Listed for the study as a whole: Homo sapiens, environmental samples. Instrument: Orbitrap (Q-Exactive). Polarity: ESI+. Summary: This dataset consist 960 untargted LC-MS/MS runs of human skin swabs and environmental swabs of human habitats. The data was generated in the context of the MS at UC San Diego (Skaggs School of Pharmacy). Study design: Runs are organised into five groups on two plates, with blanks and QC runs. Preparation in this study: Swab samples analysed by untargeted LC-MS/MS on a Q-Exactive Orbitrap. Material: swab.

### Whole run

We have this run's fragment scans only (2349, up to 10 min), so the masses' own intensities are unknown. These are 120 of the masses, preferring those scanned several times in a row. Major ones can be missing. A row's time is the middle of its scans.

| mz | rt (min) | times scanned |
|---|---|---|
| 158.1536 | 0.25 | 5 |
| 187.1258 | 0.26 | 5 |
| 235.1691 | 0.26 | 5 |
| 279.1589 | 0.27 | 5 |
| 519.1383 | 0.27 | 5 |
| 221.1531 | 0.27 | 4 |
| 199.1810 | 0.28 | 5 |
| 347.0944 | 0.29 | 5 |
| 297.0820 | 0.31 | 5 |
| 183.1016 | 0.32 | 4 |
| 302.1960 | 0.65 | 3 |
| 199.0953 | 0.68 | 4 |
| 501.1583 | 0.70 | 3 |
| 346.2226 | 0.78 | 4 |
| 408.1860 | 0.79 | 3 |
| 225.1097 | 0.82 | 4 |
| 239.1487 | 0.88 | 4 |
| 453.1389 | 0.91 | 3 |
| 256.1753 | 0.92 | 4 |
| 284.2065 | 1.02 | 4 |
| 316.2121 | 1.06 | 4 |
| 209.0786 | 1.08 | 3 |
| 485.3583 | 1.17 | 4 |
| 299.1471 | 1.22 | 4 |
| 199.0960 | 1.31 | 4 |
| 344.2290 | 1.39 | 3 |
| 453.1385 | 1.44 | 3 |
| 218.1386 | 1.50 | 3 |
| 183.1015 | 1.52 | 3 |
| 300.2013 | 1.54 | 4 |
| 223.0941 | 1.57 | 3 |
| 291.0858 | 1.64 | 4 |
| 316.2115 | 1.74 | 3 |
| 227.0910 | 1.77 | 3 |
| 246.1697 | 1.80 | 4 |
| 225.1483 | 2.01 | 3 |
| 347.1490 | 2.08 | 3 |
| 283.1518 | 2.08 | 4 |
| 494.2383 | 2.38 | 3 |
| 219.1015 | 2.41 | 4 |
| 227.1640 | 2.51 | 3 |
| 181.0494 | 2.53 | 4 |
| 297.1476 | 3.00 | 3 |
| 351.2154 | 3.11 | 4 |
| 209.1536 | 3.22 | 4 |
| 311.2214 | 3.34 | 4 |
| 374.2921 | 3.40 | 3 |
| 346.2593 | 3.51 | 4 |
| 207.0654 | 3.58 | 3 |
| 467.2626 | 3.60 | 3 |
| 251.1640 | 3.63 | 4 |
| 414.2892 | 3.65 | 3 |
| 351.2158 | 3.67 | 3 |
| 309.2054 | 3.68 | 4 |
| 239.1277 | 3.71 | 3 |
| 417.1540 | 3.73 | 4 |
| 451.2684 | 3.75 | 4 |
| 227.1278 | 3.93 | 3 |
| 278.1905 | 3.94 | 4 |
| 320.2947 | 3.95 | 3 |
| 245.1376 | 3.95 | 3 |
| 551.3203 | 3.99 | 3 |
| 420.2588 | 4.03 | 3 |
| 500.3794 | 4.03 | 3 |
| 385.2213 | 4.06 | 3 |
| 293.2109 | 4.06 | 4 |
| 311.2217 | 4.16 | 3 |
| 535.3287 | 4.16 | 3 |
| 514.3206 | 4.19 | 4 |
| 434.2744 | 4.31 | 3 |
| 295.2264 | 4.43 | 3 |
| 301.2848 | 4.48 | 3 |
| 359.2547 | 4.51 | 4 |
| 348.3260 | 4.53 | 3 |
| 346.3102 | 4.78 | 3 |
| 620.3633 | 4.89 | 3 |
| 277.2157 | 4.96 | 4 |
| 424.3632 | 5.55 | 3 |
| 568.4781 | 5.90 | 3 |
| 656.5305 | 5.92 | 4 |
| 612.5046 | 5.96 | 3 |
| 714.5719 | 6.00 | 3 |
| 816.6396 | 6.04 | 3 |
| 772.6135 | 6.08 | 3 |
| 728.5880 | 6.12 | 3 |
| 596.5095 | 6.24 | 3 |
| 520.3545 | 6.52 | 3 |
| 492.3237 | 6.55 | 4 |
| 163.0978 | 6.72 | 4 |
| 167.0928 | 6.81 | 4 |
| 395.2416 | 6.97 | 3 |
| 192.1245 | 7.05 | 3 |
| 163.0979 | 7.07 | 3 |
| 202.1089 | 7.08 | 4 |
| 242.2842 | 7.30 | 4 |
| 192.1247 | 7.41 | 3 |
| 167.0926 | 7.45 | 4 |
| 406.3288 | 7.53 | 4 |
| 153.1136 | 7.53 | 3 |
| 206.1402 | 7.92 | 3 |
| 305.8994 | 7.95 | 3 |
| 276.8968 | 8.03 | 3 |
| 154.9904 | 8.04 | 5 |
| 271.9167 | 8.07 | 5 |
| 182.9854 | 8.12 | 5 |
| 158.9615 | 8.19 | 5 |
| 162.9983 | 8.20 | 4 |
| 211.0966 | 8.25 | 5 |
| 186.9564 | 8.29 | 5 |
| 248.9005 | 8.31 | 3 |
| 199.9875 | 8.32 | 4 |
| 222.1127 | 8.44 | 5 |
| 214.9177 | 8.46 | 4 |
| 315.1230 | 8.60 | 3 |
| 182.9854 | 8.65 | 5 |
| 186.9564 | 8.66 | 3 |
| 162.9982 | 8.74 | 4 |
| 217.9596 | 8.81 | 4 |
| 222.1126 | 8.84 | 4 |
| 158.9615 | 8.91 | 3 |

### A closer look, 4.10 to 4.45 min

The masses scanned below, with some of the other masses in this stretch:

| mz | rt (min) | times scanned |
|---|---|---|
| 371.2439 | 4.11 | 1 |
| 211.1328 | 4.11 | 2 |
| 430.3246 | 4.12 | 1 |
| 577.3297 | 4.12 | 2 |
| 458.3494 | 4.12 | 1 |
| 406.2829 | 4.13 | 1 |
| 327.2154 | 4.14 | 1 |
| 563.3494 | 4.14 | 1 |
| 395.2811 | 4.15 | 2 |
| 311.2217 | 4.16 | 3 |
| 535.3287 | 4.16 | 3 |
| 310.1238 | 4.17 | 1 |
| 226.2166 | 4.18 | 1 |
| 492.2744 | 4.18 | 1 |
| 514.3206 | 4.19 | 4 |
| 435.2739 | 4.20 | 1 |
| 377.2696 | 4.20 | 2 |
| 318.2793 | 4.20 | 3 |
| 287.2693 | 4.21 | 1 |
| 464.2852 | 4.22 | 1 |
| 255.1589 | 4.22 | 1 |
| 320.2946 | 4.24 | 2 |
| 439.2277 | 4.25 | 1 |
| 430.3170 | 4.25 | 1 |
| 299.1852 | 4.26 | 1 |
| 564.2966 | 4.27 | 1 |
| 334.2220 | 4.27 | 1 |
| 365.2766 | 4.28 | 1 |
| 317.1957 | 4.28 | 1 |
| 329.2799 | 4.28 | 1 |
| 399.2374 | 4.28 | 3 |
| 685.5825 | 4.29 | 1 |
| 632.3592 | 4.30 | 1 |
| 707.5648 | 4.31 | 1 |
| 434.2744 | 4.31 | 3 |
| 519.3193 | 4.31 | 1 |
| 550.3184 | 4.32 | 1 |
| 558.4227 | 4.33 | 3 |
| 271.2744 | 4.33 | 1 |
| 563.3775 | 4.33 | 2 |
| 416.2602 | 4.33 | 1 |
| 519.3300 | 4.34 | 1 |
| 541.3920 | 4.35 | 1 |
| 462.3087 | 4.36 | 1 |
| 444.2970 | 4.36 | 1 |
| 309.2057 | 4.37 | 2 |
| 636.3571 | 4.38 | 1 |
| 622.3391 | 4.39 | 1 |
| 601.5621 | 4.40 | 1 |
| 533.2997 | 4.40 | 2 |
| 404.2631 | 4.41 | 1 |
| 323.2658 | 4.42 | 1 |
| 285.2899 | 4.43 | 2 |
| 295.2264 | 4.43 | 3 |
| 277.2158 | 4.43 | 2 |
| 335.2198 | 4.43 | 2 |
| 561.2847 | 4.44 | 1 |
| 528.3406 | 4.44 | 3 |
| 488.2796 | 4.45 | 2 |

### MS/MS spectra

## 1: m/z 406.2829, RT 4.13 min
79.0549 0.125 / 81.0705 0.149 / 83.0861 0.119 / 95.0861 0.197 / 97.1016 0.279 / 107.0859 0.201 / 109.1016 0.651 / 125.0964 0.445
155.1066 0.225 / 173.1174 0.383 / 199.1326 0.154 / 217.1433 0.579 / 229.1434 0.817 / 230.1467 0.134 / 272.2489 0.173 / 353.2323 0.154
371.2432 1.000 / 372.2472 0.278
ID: Low-mass fragments fit 173.1174 C9H17O3+, 155.1066 C9H15O2+, 125.0964 C8H13O+, 109.1016 C8H13+, 107.0859 C8H11+, 97.1016 C7H13+, 95.0861 C7H11+, 83.0861 C6H11+, 81.0705 C6H9+, 79.0549 C6H7+.

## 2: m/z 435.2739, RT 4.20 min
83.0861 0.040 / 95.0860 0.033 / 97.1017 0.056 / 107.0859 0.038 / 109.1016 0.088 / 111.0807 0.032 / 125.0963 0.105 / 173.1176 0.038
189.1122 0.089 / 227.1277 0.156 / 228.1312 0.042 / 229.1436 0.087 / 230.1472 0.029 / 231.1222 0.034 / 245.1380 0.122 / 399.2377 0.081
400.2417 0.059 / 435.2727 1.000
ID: Precursor ion composition C25H39O6+; no structure assigned.
Fragment ions:
- 83.0861: C6H11+
- 95.0860: C7H11+
- 97.1017: C7H13+
- 107.0859: C8H11+
- 109.1016: C8H13+
- 111.0807: C7H11O+
- 125.0963: C8H13O+
- 173.1176: C9H17O3+
- 189.1122: C9H17O4+
- 227.1277: C12H19O4+
- 229.1436: C12H21O4+
- 231.1222: C11H19O5+
- 245.1380: C12H21O5+ (loss of C13H18O)
- 435.2727: C25H39O6+ precursor

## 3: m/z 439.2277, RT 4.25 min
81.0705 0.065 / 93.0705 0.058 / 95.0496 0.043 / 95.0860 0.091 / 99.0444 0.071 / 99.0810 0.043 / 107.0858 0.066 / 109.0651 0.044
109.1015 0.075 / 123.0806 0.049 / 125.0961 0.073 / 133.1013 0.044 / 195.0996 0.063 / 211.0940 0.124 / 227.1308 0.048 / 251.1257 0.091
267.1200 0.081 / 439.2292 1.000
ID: Ion formula probably C21H36NaO8+. A better scan would help confirm this.
Fragment ions:
- 81.0705: C6H9+
- 93.0705: C7H9+
- 95.0496: C6H7O+
- 95.0860: C7H11+
- 99.0444: C5H7O2+
- 99.0810: C6H11O+
- 107.0858: C8H11+
- 109.0651: C7H9O+
- 109.1015: C8H13+
- 123.0806: C8H11O+
- 125.0961: C8H13O+
- 195.0996: C9H16NaO3+
- 211.0940: C9H16NaO4+
- 251.1257: C12H20NaO4+ (loss of C9H16O4)
- 267.1200: C12H20NaO5+ (loss of C9H16O3)
- 439.2292: C21H36NaO8+ precursor

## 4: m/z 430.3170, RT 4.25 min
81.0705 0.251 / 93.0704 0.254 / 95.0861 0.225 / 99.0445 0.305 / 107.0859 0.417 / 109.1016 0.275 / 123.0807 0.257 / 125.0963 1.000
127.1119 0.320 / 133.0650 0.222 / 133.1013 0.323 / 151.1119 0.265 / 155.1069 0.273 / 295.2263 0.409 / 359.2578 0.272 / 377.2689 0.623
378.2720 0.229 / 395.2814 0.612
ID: C23H44NO6+; most likely C23H40O6 as [M+NH4]+. No structure assigned.
Fragment ions:
- 81.0705: C6H9+
- 93.0704: C7H9+
- 95.0861: C7H11+
- 99.0445: C5H7O2+
- 107.0859: C8H11+
- 109.1016: C8H13+
- 123.0807: C8H11O+
- 125.0963: C8H13O+
- 127.1119: C8H15O+
- 133.0650: C9H9O+
- 151.1119: C10H15O+
- 155.1069: C9H15O2+
- 295.2263: C18H31O3+ (loss of C5H13NO3)
- 359.2578: C23H35O3+
- 377.2689: C23H37O4+ (loss of 2 H2O + NH3)

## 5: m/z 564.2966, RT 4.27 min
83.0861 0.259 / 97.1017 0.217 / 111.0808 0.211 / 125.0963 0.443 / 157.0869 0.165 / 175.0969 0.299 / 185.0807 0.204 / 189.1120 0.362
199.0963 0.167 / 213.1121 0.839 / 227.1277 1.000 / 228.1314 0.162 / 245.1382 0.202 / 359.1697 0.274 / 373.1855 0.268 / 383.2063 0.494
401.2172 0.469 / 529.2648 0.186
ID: Low-mass fragments fit 125.0963 C8H13O+, 111.0808 C7H11O+, 97.1017 C7H13+, 83.0861 C6H11+.

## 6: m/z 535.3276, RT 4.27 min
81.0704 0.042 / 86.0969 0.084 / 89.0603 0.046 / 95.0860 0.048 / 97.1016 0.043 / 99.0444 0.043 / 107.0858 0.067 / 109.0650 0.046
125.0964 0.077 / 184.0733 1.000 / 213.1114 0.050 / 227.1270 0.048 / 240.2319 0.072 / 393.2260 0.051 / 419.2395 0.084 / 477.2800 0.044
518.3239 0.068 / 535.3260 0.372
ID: Low-mass fragments fit 125.0964 C8H13O+, 107.0858 C8H11+, 86.0969 C5H12N+. Tentative formulas, best first: C31H43N4O4+ 0.13.

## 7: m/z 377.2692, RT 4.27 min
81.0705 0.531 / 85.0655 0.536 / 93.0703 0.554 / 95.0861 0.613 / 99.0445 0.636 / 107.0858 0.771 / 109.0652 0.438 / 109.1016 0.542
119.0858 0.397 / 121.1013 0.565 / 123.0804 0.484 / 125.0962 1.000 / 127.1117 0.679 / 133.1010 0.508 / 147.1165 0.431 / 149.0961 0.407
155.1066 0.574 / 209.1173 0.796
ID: Elutes with scan 4, and together they fit one molecule, C23H40O6, as [M+NH4]+ there and [M+H-2H2O]+ here. The ion is then C23H37O4+.
Fragment ions:
- 81.0705: C6H9+
- 85.0655: C5H9O+
- 93.0703: C7H9+
- 95.0861: C7H11+
- 99.0445: C5H7O2+
- 107.0858: C8H11+
- 109.0652: C7H9O+
- 109.1016: C8H13+
- 119.0858: C9H11+
- 121.1013: C9H13+
- 123.0804: C8H11O+
- 125.0962: C8H13O+
- 127.1117: C8H15O+
- 147.1165: C11H15+
- 149.0961: C10H13O+
- 155.1066: C9H15O2+
- 209.1173: C12H17O3+ (loss of C11H20O)

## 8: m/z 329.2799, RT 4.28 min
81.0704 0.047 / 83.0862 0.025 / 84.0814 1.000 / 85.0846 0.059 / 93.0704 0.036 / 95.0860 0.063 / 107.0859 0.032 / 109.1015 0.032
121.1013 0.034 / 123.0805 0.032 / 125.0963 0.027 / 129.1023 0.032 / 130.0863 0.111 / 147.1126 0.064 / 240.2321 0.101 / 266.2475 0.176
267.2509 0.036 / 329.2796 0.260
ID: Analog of FA 14:1 amide of lysine; mass difference -26.0157, -C2H2. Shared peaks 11, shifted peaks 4. That gives C18H36N2O3 ([M+H]+). The scaffold is a hypothesis.
Fragment ions:
- 81.0704: C6H9+
- 83.0862: C6H11+
- 84.0814: C5H10N+
- 93.0704: C7H9+
- 95.0860: C7H11+
- 107.0859: C8H11+
- 109.1015: C8H13+
- 121.1013: C9H13+
- 129.1023: C6H13N2O+
- 130.0863: C6H12NO2+ (loss of C12H25NO)
- 147.1126: C6H15N2O2+ (loss of C12H22O)
- 266.2475: C17H32NO+ (loss of CH5NO2)
- 329.2796: C18H37N2O3+ precursor

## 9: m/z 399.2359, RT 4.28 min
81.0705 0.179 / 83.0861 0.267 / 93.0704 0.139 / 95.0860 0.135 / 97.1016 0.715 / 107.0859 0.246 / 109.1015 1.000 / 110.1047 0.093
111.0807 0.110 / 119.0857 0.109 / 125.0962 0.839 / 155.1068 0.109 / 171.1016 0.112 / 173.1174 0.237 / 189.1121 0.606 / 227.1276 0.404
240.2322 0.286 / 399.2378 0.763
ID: C21H35O7+; most likely C21H34O7 as [M+H]+. No structure assigned.
Fragment ions:
- 81.0705: C6H9+
- 83.0861: C6H11+
- 93.0704: C7H9+
- 95.0860: C7H11+
- 97.1016: C7H13+
- 107.0859: C8H11+
- 109.1015: C8H13+
- 111.0807: C7H11O+
- 119.0857: C9H11+
- 125.0962: C8H13O+
- 155.1068: C9H15O2+
- 171.1016: C9H15O3+
- 173.1174: C9H17O3+
- 189.1121: C9H17O4+
- 227.1276: C12H19O4+ (loss of C9H16O3)
- 399.2378: C21H35O7+ precursor

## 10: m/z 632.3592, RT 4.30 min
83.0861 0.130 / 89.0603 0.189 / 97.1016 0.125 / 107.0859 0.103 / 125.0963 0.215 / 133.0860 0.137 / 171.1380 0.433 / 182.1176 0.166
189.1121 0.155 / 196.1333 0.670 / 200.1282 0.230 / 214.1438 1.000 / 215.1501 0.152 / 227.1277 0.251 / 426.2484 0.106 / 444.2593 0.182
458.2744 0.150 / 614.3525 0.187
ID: Low-mass fragments fit 171.1380 C10H19O2+, 125.0963 C8H13O+, 107.0859 C8H11+, 97.1016 C7H13+, 89.0603 C4H9O2+, 83.0861 C6H11+. Often a marker: 89.0603 (polyethylene glycol unit); isomers are possible.

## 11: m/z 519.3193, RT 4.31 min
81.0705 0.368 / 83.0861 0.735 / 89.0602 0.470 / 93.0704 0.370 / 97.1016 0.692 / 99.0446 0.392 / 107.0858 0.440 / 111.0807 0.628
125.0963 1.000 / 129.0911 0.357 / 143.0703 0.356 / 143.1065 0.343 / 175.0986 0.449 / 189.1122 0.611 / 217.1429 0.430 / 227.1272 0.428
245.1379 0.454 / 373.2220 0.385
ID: Low-mass fragments fit 143.1065 C8H15O2+, 143.0703 C7H11O3+, 129.0911 C7H13O2+, 125.0963 C8H13O+, 111.0807 C7H11O+, 107.0858 C8H11+, 99.0446 C5H7O2+, 97.1016 C7H13+, 93.0704 C7H9+, 89.0602 C4H9O2+, 83.0861 C6H11+, 81.0705 C6H9+. Often a marker: 89.0602 (polyethylene glycol unit); isomers are possible. Tentative formulas, best first: C25H48N2O7P+ 0.16.

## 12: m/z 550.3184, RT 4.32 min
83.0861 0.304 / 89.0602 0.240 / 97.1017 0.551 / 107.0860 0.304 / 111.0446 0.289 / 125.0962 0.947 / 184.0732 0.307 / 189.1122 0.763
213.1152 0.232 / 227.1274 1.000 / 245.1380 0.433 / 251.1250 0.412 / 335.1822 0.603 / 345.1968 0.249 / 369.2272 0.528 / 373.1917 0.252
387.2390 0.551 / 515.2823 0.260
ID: Losses from the precursor: H2O + NH3 to 515.2823. Low-mass fragments fit 125.0962 C8H13O+, 111.0446 C6H7O2+, 107.0860 C8H11+, 97.1017 C7H13+, 89.0602 C4H9O2+, 83.0861 C6H11+. Often a marker: 89.0602 (polyethylene glycol unit); isomers are possible.

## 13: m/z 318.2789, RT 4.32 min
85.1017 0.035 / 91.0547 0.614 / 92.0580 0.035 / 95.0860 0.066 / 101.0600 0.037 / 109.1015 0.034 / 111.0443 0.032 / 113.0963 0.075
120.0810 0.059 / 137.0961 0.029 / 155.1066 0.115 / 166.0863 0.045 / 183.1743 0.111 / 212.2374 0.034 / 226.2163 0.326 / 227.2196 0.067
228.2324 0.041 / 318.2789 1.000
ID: C21H36NO+; most likely C21H36NO as [M]+. No structure assigned.
Candidates for C21H36NO [M]+, with the chance of each:
- CC(=O)CCCCCCCCCC[N+](C)(C)Cc1ccccc1 (in silico): 0.10
- not listed: 0.90
Fragment ions:
- 85.1017: C6H13+
- 91.0547: C7H7+
- 95.0860: C7H11+
- 109.1015: C8H13+
- 113.0963: C7H13O+
- 120.0810: C8H10N+ (loss of C13H26O)
- 137.0961: C9H13O+ (loss of C12H23N)
- 183.1743: C12H23O+ (loss of C9H13N)
- 212.2374: C14H30N+ (loss of C7H6O)
- 226.2163: C14H28NO+ (loss of C7H8)
- 228.2324: C14H30NO+ (loss of C7H6)
- 318.2789: C21H36NO+ precursor

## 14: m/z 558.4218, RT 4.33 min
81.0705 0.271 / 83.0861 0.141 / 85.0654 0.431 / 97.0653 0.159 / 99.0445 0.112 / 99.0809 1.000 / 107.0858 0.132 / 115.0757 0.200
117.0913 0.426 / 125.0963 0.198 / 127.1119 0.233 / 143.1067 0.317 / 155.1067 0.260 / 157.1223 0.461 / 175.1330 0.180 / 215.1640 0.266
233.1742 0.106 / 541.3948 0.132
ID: [M+NH4]+ of C27H56O10; a weak lead is PPG (9), CC(O)COC(C)COC(C)COC(C)COC(C)COC(C)COC(C)COC(C)COC(C)CO or something close to it.
Candidates for C27H56O10 [M+NH4]+, with the chance of each:
- PPG (9), CC(O)COC(C)COC(C)COC(C)COC(C)COC(C)COC(C)COC(C)COC(C)CO: 0.17
- not listed: 0.83
Fragment ions:
- 81.0705: C6H9+
- 83.0861: C6H11+
- 85.0654: C5H9O+
- 97.0653: C6H9O+
- 99.0445: C5H7O2+
- 99.0809: C6H11O+
- 107.0858: C8H11+
- 115.0757: C6H11O2+
- 117.0913: C6H13O2+
- 125.0963: C8H13O+
- 127.1119: C8H15O+
- 143.1067: C8H15O2+
- 155.1067: C9H15O2+
- 157.1223: C9H17O2+
- 175.1330: C9H19O3+
- 215.1640: C12H23O3+
- 233.1742: C12H25O4+
- 541.3948: C27H57O10+ (loss of NH3)

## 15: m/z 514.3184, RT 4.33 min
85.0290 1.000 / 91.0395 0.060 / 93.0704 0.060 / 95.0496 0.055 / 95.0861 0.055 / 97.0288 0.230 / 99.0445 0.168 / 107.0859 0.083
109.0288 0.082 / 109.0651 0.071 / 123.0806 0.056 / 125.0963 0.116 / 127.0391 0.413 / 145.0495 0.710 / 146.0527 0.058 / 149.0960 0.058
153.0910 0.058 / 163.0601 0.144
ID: Tentative formulas, best first: C27H48NO6S+ 0.52. The first would be C27H47NO6S as [M+H]+. Under C27H48NO6S+: assigned ions: 163.0601 C6H11O5+, 153.0910 C9H13O2+, 149.0960 C10H13O+, 145.0495 C6H9O4+, 127.0391 C6H7O3+, 125.0963 C8H13O+, 123.0806 C8H11O+, 109.0651 C7H9O+, 109.0288 C6H5O2+, 107.0859 C8H11+, 99.0445 C5H7O2+, 97.0288 C5H5O2+, 95.0861 C7H11+, 95.0496 C6H7O+, 93.0704 C7H9+, 91.0395 C3H7O3+, 85.0290 C4H5O2+.

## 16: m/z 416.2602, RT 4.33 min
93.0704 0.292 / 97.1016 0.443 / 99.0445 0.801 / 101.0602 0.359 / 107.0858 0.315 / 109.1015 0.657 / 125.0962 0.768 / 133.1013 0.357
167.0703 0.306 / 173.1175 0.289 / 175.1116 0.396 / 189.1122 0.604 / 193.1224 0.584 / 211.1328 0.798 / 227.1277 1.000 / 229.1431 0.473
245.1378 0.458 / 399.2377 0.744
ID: Low-mass fragments fit 173.1175 C9H17O3+, 125.0962 C8H13O+, 109.1015 C8H13+, 107.0858 C8H11+, 101.0602 C5H9O2+, 99.0445 C5H7O2+, 97.1016 C7H13+, 93.0704 C7H9+.

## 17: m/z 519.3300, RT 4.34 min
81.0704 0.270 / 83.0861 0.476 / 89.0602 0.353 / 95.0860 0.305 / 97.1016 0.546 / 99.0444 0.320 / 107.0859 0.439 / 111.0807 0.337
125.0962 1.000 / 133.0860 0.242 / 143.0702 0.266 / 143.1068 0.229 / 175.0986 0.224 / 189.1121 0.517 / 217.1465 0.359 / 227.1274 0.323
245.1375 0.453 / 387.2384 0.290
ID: Ion formula probably C30H47O7+. A better scan would help confirm this.
Candidates for C30H46O7 [M+H]+, with the chance of each:
- Cucurbitacin F, CC(C)(O)C=CC(=O)C(C)(O)C1C(O)CC2(C)C3CC=C4C(CC(O)C(O)C4(C)C)C3(C)C(=O)CC12C: 0.22
- Saponaceolide A, C=C1CCC(CCC2CCC3(OC2)OC2(O)CCC3(C)OC2(C)C)C(C)(C)C1CC=C1C(=O)OCC1O: 0.04
- not listed: 0.74
Fragment ions:
- 81.0704: C6H9+
- 83.0861: C6H11+
- 95.0860: C7H11+
- 97.1016: C7H13+
- 99.0444: C5H7O2+
- 107.0859: C8H11+
- 111.0807: C7H11O+
- 125.0962: C8H13O+
- 143.0702: C7H11O3+
- 143.1068: C8H15O2+
- 189.1121: C9H17O4+
- 227.1274: C12H19O4+
- 387.2384: C20H35O7+ (loss of C10H12)

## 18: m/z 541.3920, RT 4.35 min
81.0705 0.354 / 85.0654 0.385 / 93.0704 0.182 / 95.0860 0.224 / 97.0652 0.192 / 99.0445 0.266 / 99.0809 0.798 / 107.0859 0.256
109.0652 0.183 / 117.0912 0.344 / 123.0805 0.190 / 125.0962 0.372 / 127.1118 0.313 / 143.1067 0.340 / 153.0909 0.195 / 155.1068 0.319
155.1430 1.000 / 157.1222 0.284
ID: Tentatively PPG (9), CC(O)COC(C)COC(C)COC(C)COC(C)COC(C)COC(C)COC(C)COC(C)CO (C27H56O10, [M+H]+). A better scan would help confirm this.
Candidates for C27H56O10 [M+H]+, with the chance of each:
- PPG (9), CC(O)COC(C)COC(C)COC(C)COC(C)COC(C)COC(C)COC(C)COC(C)CO: 0.51
- not listed: 0.49
Fragment ions:
- 81.0705: C6H9+
- 85.0654: C5H9O+
- 93.0704: C7H9+
- 95.0860: C7H11+
- 97.0652: C6H9O+
- 99.0445: C5H7O2+
- 99.0809: C6H11O+
- 107.0859: C8H11+
- 109.0652: C7H9O+
- 117.0912: C6H13O2+
- 123.0805: C8H11O+
- 125.0962: C8H13O+
- 127.1118: C8H15O+
- 143.1067: C8H15O2+
- 153.0909: C9H13O2+
- 155.1068: C9H15O2+
- 155.1430: C10H19O+
- 157.1222: C9H17O2+

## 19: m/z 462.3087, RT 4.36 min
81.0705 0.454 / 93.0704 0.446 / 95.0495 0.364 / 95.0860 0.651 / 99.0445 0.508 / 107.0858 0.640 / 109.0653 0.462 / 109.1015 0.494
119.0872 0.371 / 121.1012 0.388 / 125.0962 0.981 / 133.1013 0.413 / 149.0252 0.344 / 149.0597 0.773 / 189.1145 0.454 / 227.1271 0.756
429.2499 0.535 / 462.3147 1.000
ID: Low-mass fragments fit 125.0962 C8H13O+, 121.1012 C9H13+, 109.1015 C8H13+, 109.0653 C7H9O+, 107.0858 C8H11+, 99.0445 C5H7O2+, 95.0860 C7H11+, 95.0495 C6H7O+, 93.0704 C7H9+, 81.0705 C6H9+.

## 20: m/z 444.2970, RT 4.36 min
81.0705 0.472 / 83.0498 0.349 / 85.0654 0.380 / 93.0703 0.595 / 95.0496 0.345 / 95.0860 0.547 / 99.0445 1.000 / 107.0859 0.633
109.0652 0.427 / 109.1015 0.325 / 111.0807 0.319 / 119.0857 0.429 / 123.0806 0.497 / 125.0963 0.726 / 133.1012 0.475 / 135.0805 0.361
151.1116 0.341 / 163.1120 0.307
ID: C23H42NO7+; most likely C23H38O7 as [M+NH4]+. No structure assigned.
Fragment ions:
- 81.0705: C6H9+
- 83.0498: C5H7O+
- 85.0654: C5H9O+
- 93.0703: C7H9+
- 95.0496: C6H7O+
- 95.0860: C7H11+
- 99.0445: C5H7O2+
- 107.0859: C8H11+
- 109.0652: C7H9O+
- 109.1015: C8H13+
- 111.0807: C7H11O+
- 119.0857: C9H11+
- 123.0806: C8H11O+
- 125.0963: C8H13O+
- 135.0805: C9H11O+
- 151.1116: C10H15O+
- 163.1120: C11H15O+

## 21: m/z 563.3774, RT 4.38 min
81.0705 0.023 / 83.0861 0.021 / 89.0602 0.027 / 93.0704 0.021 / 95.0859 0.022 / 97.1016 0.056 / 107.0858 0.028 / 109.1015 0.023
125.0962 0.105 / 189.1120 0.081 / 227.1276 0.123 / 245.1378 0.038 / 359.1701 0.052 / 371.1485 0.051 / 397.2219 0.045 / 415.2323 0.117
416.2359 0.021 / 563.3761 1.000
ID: Appears at about the same time as scan 14, and the two masses fit one molecule, C27H56O10, as [M+NH4]+ there and [M+Na]+ here. That would make the ion C27H56NaO10+.
Fragment ions:
- 81.0705: C6H9+
- 83.0861: C6H11+
- 89.0602: C4H9O2+
- 93.0704: C7H9+
- 95.0859: C7H11+
- 97.1016: C7H13+
- 107.0858: C8H11+
- 109.1015: C8H13+
- 125.0962: C8H13O+
- 189.1120: C9H17O4+
- 227.1276: C12H19O4+
- 245.1378: C12H21O5+
- 563.3761: C27H56NaO10+ precursor

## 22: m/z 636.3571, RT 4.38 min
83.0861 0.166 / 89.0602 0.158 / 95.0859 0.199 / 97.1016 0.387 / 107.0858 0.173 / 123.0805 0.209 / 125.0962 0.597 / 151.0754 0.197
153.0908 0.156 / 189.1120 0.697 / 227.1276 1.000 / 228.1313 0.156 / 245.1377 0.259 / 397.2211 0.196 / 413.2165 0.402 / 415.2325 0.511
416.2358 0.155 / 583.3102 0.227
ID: Ion formula probably C30H54NO13+.
Fragment ions:
- 83.0861: C6H11+
- 89.0602: C4H9O2+
- 95.0859: C7H11+
- 97.1016: C7H13+
- 107.0858: C8H11+
- 123.0805: C8H11O+
- 125.0962: C8H13O+
- 151.0754: C9H11O2+
- 153.0908: C9H13O2+
- 189.1120: C9H17O4+
- 227.1276: C12H19O4+
- 245.1377: C12H21O5+
- 397.2211: C21H33O7+
- 413.2165: C21H33O8+
- 415.2325: C21H35O8+
- 583.3102: C30H47O11+ (loss of 2 H2O + NH3)

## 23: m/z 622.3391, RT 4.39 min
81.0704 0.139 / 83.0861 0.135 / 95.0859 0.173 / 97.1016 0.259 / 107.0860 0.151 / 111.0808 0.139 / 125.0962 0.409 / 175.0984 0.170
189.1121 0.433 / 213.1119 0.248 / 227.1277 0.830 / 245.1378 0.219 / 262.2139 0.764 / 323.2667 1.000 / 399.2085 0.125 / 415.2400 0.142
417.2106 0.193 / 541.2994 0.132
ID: Low-mass fragments fit 125.0962 C8H13O+, 111.0808 C7H11O+, 107.0860 C8H11+, 97.1016 C7H13+, 95.0859 C7H11+, 83.0861 C6H11+, 81.0704 C6H9+.

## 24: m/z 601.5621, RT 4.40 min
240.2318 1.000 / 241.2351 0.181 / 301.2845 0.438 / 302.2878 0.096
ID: Ion formula probably C34H73N4O4+.
Fragment ions:
- 240.2318: C15H30NO+
- 301.2845: C17H37N2O2+

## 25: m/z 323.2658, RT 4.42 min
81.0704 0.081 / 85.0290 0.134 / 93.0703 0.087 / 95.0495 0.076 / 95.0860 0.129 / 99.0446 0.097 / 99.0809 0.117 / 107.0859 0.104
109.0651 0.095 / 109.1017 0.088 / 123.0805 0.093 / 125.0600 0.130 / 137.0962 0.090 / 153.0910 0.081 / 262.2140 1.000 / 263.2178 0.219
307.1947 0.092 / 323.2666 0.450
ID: [M+Na]+ of C17H36N2O2; a weak lead is lauramidopropyl dimethylamine oxide, CCCCCCCCCCCC(=O)NCCC[N+](C)(C)[O-] or something close to it. This ion alone may not settle the call.
Fragment ions:
- 81.0704: C6H9+
- 85.0290: C4H5O2+
- 93.0703: C7H9+
- 95.0495: C6H7O+
- 95.0860: C7H11+
- 99.0446: C5H7O2+
- 99.0809: C6H11O+
- 107.0859: C8H11+
- 109.0651: C7H9O+
- 109.1017: C8H13+
- 123.0805: C8H11O+
- 125.0600: C7H9O2+
- 137.0962: C9H13O+
- 153.0910: C9H13O2+
- 262.2140: C15H29NNaO+ (loss of C2H7NO)
- 323.2666: C17H36N2NaO2+ precursor

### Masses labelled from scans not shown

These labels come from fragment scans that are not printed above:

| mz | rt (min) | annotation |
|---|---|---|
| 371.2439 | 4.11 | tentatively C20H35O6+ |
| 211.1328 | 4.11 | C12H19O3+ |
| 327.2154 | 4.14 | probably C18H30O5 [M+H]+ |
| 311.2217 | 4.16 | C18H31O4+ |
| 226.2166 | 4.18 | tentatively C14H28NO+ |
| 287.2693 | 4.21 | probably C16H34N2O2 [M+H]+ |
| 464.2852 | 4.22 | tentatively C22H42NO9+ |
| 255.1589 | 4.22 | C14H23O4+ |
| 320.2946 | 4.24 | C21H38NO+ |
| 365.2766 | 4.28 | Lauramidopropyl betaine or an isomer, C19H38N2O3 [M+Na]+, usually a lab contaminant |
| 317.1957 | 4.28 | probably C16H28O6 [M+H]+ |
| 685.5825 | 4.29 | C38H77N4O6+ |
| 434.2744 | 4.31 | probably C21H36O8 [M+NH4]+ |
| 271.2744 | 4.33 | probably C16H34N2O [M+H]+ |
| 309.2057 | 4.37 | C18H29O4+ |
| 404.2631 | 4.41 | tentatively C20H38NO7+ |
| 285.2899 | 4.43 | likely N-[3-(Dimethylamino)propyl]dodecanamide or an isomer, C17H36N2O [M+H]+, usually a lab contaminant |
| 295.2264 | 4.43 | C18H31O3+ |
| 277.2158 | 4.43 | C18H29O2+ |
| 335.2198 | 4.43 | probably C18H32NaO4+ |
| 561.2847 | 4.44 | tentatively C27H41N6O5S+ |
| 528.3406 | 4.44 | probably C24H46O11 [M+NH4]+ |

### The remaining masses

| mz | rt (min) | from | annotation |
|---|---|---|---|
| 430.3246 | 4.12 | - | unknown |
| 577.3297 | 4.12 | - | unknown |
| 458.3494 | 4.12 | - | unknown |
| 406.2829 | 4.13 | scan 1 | unknown |
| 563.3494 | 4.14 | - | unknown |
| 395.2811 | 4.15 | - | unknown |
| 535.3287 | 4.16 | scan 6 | unknown |
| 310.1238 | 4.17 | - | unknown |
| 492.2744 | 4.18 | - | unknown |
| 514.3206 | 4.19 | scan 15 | unknown |
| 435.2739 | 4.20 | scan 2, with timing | C25H39O6+, though it may just be [M+Na]+ of the molecule that gives 430.3170 (C23H40O6) |
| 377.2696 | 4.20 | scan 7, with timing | probably [M+H-2H2O]+ of the molecule that gives 430.3170 (C23H40O6) |
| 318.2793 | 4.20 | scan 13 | probably C21H36NO [M]+ |
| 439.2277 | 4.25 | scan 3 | tentatively C21H36NaO8+ |
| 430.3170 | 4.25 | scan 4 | probably C23H40O6 [M+NH4]+ |
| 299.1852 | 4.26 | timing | probably [M+H-H2O]+ of the molecule that gives 317.1957 (C16H28O6) |
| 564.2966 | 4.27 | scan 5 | unknown |
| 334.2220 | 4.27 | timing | probably [M+NH4]+ of the molecule that gives 317.1957 (C16H28O6) |
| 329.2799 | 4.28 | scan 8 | probably C18H36N2O3 [M+H]+ |
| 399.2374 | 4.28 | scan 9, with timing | probably [M+H-H2O]+ of the molecule that gives 434.2744 (C21H36O8) |
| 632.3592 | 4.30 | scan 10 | unknown |
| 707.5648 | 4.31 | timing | probably [2M+Na]+ of the molecule that gives 365.2766 (Lauramidopropyl betaine or an isomer), usually a lab contaminant |
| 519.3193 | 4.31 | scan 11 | unknown |
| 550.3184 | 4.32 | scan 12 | unknown |
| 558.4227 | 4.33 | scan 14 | tentatively PPG (9) or an isomer, C27H56O10 [M+NH4]+, usually a lab contaminant |
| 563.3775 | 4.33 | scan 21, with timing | probably [M+Na]+ of the molecule that gives 558.4227 (tentatively PPG (9) or an isomer), usually a lab contaminant |
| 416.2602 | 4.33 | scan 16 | unknown |
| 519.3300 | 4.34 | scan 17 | tentatively C30H47O7+ |
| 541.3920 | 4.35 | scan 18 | tentatively PPG (9), C27H56O10 [M+H]+, usually a lab contaminant |
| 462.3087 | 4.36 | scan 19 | unknown |
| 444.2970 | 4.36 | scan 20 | probably C23H38O7 [M+NH4]+ |
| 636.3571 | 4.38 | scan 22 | tentatively C30H54NO13+ |
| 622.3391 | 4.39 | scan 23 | unknown |
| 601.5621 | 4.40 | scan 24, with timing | probably [2M+H]+ of the molecule that gives 323.2658 (tentatively lauramidopropyl dimethylamine oxide or an isomer), usually a lab contaminant |
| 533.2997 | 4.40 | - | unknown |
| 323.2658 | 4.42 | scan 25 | tentatively lauramidopropyl dimethylamine oxide or an isomer, C17H36N2O2 [M+Na]+, usually a lab contaminant |
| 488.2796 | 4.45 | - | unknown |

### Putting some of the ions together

- At 4.25 min, 2 masses probably come from one molecule, C23H40O6: 430.3170 [M+NH4]+ and 377.2696 [M+H-2H2O]+.
- At 4.28 min, 2 masses probably come from one molecule, Lauramidopropyl betaine or an isomer (C19H38N2O3), usually a lab contaminant: 365.2766 [M+Na]+ and 707.5648 [2M+Na]+.
- At 4.28 min, 3 masses probably come from one molecule, C16H28O6: 317.1957 [M+H]+, 334.2220 [M+NH4]+ and 299.1852 [M+H-H2O]+.
- At 4.31 min, 2 masses probably come from one molecule, C21H36O8: 434.2744 [M+NH4]+ and 399.2374 [M+H-H2O]+.
- At 4.33 min, 2 masses probably come from one molecule, tentatively PPG (9) or an isomer (C27H56O10), usually a lab contaminant: 558.4227 [M+NH4]+ and 563.3775 [M+Na]+.
- At 4.42 min, 2 masses probably come from one molecule, tentatively lauramidopropyl dimethylamine oxide or an isomer (C17H36N2O2), usually a lab contaminant: 323.2658 [M+Na]+ and 601.5621 [2M+H]+.